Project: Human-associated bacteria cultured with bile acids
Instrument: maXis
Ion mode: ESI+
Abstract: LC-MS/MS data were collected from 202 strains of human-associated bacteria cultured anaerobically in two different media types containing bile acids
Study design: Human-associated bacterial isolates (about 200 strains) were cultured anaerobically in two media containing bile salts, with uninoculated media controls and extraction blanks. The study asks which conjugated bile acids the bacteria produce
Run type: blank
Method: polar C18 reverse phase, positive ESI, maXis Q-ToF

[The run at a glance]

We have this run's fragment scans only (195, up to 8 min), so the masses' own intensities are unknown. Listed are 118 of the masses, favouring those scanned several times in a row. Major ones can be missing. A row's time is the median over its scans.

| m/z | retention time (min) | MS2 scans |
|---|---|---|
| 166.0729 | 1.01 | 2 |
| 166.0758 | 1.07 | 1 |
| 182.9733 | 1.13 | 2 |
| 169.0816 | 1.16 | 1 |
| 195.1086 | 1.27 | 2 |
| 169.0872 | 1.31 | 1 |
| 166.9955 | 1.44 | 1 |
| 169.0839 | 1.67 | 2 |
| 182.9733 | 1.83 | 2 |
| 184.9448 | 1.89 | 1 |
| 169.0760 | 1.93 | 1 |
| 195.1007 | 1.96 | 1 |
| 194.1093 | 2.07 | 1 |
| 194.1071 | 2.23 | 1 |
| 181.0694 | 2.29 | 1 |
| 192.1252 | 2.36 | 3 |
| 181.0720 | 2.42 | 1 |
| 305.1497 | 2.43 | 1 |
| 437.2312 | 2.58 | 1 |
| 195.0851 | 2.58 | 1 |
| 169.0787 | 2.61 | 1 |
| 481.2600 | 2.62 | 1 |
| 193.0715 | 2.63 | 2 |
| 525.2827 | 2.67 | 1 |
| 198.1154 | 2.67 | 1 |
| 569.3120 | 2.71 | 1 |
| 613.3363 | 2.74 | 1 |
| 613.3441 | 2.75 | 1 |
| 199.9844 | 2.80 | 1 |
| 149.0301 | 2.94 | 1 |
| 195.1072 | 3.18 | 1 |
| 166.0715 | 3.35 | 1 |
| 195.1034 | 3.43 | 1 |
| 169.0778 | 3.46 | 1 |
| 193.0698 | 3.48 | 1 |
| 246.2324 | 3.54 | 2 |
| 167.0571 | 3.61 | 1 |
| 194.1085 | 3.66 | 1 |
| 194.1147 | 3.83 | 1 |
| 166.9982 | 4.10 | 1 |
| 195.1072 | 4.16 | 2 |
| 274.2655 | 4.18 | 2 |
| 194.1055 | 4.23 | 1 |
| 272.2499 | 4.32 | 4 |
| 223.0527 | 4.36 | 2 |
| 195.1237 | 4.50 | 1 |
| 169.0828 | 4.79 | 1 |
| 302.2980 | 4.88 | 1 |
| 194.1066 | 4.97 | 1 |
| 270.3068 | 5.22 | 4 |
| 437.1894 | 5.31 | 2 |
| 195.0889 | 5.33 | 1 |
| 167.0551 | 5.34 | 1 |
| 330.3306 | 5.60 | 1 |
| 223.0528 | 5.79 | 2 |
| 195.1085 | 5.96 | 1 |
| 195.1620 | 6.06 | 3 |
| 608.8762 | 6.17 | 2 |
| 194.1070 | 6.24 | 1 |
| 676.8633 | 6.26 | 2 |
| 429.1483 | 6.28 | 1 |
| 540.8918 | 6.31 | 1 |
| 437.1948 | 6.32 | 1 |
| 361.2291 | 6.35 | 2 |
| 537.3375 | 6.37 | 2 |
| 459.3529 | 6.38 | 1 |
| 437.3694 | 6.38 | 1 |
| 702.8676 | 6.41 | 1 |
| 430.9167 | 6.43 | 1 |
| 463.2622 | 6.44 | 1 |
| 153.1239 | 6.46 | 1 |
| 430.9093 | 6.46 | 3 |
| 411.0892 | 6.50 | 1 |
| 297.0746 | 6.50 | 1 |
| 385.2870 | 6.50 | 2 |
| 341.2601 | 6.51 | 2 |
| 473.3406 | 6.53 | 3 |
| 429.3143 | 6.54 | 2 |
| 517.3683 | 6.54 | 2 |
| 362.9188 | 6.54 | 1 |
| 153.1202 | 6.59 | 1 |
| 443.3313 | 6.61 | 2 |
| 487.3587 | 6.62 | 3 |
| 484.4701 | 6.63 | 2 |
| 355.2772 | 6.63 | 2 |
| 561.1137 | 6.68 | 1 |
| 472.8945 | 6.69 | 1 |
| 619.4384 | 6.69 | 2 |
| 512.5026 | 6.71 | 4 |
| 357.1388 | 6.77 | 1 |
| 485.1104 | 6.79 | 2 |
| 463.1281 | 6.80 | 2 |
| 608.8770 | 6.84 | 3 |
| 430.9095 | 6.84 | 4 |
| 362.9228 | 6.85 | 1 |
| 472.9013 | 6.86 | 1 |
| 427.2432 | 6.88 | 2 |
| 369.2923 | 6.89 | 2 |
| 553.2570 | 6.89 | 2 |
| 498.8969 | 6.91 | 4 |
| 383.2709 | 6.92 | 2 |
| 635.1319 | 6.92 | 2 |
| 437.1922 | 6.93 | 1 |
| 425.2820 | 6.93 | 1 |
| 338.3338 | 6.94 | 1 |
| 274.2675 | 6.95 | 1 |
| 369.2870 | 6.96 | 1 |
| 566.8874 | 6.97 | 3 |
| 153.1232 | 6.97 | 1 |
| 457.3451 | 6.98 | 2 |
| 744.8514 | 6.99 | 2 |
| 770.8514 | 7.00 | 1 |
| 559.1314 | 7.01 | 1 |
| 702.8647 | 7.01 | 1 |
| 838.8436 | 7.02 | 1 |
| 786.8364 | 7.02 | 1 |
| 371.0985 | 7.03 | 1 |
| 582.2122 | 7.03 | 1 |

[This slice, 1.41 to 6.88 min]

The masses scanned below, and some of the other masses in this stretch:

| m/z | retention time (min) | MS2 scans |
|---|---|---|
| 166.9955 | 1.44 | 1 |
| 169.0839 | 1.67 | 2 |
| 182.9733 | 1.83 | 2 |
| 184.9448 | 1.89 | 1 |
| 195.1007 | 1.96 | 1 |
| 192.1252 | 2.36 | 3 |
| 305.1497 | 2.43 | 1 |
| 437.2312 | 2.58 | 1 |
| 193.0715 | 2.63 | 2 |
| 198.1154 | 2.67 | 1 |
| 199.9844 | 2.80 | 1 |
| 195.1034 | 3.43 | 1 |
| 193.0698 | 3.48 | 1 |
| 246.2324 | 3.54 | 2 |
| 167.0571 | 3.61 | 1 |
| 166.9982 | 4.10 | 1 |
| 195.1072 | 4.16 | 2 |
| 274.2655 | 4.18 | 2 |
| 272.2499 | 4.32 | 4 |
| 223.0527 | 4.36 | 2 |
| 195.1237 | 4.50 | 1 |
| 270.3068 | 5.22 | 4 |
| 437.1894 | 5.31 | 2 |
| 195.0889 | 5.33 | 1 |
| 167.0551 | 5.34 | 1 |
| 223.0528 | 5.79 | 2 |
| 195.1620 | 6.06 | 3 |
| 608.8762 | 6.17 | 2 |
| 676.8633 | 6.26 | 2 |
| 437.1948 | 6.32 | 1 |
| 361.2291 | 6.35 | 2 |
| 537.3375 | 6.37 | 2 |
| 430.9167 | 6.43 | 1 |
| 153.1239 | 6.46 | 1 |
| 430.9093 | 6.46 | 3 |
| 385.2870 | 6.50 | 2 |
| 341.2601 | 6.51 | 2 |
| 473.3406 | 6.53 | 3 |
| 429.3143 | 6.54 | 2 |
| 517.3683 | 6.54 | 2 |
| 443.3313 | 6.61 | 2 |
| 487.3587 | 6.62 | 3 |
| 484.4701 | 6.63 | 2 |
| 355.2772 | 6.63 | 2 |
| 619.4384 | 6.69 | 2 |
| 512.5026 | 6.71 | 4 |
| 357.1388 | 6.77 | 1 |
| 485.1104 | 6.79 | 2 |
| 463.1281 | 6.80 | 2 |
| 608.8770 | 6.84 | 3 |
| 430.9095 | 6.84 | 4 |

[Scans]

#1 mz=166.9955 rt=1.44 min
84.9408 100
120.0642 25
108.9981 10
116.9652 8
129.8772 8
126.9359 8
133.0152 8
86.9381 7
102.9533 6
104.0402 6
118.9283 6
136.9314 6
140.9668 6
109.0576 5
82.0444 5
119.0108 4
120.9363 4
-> Likely inorganic or metal-containing ion.

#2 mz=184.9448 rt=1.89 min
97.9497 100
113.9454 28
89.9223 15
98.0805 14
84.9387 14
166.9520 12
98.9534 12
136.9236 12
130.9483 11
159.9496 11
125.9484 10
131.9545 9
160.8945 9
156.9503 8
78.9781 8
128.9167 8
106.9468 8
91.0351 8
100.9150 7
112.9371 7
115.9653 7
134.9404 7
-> Likely inorganic or metal-containing ion.

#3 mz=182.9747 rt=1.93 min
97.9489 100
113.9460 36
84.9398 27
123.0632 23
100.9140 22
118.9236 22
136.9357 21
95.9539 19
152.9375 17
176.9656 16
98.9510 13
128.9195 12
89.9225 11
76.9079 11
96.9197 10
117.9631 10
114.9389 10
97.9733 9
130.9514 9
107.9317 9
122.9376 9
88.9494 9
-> Likely inorganic or metal-containing ion.

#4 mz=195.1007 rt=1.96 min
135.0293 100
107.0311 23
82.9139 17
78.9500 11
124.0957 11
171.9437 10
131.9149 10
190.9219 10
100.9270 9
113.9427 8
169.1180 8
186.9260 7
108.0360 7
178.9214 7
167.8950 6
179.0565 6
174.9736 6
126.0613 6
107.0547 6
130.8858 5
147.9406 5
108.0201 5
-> Best ion formula, uncertain: C11H15O3+. This scan alone may not settle the call. Some main peaks are unassigned, so the spectrum may be mixed.

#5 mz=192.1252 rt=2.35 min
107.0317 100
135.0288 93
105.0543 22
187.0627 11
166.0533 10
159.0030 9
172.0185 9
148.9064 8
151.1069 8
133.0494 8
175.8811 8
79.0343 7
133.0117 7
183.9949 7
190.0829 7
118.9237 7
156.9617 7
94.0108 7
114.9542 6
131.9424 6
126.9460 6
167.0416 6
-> Not annotated.

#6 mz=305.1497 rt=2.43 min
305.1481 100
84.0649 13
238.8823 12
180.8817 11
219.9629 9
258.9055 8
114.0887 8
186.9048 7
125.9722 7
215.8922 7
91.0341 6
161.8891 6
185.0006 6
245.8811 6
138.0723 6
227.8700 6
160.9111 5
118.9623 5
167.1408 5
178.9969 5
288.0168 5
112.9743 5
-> Best ion formula, uncertain: C16H21N2O4+. May be an in-source fragment.

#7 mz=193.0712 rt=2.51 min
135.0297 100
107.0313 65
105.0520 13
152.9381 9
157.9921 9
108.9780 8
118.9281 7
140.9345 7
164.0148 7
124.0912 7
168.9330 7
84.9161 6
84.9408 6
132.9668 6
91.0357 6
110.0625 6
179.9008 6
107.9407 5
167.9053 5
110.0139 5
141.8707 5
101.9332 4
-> Best ion formula, uncertain: C7H13O6+. This scan alone may not settle the call.
Annotated peaks: 135.0297 = C4H7O5+ (loss of C3H6O)

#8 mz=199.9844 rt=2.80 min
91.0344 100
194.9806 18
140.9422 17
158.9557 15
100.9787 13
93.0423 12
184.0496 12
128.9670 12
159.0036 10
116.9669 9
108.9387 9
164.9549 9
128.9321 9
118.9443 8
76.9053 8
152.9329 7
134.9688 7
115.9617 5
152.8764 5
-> Likely inorganic or metal-containing ion.

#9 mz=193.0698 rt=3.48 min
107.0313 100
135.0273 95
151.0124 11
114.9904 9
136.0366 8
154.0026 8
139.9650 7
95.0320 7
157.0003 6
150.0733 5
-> Best ion formula, uncertain: C6H10N4NaO2+.

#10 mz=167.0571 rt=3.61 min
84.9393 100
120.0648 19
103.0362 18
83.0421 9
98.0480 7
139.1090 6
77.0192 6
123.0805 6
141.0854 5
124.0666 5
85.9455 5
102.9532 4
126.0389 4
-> No confident match or formula.

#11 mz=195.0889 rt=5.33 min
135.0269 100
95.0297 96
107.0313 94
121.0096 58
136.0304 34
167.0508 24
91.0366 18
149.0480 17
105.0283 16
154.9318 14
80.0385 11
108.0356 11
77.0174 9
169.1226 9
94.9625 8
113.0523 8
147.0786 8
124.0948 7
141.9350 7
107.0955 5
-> Losses from the precursor: C2H6O to 149.0480.

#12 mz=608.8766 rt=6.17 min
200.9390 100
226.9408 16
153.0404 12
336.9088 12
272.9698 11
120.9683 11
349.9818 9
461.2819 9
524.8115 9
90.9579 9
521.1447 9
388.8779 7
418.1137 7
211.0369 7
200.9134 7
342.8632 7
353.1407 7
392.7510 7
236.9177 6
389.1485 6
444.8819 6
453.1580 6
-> Likely inorganic or metal-containing ion.

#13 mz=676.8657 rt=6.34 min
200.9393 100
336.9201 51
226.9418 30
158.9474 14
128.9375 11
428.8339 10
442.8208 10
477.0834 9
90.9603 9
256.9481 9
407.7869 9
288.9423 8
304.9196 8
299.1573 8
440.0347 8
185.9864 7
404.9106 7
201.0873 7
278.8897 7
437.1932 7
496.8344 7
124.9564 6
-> Likely inorganic or metal-containing ion.

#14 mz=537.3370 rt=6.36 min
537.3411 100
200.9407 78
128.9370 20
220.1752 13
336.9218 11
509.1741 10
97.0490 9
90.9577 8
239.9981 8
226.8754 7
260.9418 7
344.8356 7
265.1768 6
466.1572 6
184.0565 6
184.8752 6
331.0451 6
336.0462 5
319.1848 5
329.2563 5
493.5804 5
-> Best ion formula, uncertain: C28H50NaO8+. This scan alone may not settle the call. Some main peaks are unassigned, so the spectrum may be mixed.

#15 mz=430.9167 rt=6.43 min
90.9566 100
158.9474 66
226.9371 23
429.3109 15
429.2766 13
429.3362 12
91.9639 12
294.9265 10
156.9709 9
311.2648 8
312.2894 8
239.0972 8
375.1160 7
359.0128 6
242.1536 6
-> Likely salt cluster ion.

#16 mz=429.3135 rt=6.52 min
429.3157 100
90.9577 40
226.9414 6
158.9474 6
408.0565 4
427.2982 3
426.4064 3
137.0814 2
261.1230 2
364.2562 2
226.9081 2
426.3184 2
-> Tentative formulas, best first: C24H46O4P+ 0.14.

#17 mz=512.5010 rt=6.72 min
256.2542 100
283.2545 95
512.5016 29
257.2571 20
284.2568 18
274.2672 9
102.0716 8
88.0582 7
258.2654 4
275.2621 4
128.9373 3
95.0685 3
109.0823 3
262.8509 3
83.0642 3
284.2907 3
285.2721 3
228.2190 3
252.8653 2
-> Best ion formula, uncertain: C32H66NO3+. This scan alone may not settle the call. Some main peaks are unassigned, so the spectrum may be mixed.

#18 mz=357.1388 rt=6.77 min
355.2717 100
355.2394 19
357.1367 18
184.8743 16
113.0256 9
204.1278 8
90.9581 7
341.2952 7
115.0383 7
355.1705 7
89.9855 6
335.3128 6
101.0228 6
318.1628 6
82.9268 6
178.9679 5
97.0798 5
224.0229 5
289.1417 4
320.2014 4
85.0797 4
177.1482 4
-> No confident match or formula.

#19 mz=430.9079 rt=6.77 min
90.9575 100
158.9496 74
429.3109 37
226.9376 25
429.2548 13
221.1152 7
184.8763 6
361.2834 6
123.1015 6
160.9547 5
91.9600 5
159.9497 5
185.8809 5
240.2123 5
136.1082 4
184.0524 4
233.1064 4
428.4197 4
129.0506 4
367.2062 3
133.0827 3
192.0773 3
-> Likely inorganic or metal-containing ion.

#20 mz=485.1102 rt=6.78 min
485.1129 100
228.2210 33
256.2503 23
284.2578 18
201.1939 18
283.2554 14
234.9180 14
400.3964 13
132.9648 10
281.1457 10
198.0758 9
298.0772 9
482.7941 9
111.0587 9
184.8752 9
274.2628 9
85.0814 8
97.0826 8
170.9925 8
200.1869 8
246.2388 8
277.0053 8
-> Best ion formula, uncertain: C23H21F3N2NaO3S+. This ion alone may not settle the call. Some main peaks are unassigned, so the spectrum may be mixed.

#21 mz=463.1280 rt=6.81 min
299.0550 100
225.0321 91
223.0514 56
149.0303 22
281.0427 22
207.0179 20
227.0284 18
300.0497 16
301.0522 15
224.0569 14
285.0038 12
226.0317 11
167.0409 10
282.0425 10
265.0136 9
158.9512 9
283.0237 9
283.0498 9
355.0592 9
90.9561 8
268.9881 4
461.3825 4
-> Best ion formula, uncertain: C23H22F3N2O3S+. This scan alone may not settle the call.
Annotated peaks: 167.0409 = C8H5F2N2+; 301.0522 = C14H12F3O2S+ (loss of C9H10N2O)

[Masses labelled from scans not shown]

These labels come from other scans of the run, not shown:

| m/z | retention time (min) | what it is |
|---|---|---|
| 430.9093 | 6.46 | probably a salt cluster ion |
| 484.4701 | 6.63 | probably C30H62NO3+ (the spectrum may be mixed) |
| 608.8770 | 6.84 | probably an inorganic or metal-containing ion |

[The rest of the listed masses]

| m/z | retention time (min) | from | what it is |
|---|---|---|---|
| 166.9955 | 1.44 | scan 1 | probably an inorganic or metal-containing ion |
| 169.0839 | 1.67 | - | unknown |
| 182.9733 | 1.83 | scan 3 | probably an inorganic or metal-containing ion |
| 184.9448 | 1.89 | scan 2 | probably an inorganic or metal-containing ion |
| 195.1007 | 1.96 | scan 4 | tentatively C11H15O3+ (the spectrum may be mixed) |
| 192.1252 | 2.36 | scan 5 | unknown |
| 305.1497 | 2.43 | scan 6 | tentatively C16H21N2O4+ |
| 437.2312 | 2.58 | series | probably an ethoxylated polymer, one of a series with steps of C2H4O |
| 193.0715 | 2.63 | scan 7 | tentatively C7H13O6+ |
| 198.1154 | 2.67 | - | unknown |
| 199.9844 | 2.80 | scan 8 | probably an inorganic or metal-containing ion |
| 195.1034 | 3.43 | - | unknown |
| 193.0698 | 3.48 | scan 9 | tentatively C6H10N4NaO2+ |
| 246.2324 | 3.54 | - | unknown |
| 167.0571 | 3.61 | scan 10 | unknown |
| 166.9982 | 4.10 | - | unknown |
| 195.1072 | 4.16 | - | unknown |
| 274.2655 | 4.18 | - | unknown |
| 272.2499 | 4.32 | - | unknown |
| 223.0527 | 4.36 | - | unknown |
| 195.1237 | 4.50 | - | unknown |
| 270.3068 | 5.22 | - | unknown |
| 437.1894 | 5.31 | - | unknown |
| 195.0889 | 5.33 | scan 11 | unknown |
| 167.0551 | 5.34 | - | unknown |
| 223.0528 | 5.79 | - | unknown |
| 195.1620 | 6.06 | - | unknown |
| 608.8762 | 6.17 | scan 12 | probably an inorganic or metal-containing ion |
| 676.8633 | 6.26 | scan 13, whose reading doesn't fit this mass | unknown |
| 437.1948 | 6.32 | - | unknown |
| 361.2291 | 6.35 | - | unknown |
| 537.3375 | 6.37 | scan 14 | tentatively C28H50NaO8+ (the spectrum may be mixed) |
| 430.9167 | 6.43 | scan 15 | probably a salt cluster ion |
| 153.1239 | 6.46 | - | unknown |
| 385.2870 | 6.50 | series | probably an ethoxylated polymer, one of a series with steps of C2H4O |
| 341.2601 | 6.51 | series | probably an ethoxylated polymer, one of a series with steps of C2H4O |
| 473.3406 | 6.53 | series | probably an ethoxylated polymer, one of a series with steps of C2H4O |
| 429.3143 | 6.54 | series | probably an ethoxylated polymer, one of a series with steps of C2H4O |
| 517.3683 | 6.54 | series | probably an ethoxylated polymer, one of a series with steps of C2H4O |
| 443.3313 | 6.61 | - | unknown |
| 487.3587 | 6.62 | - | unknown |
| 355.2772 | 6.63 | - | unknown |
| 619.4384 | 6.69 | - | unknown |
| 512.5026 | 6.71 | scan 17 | tentatively C32H66NO3+ (the spectrum may be mixed) |
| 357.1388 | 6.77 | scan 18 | unknown |
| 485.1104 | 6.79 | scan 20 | tentatively C23H21F3N2NaO3S+ (the spectrum may be mixed) |
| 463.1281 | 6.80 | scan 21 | tentatively C23H22F3N2O3S+ |
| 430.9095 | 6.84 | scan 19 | probably an inorganic or metal-containing ion |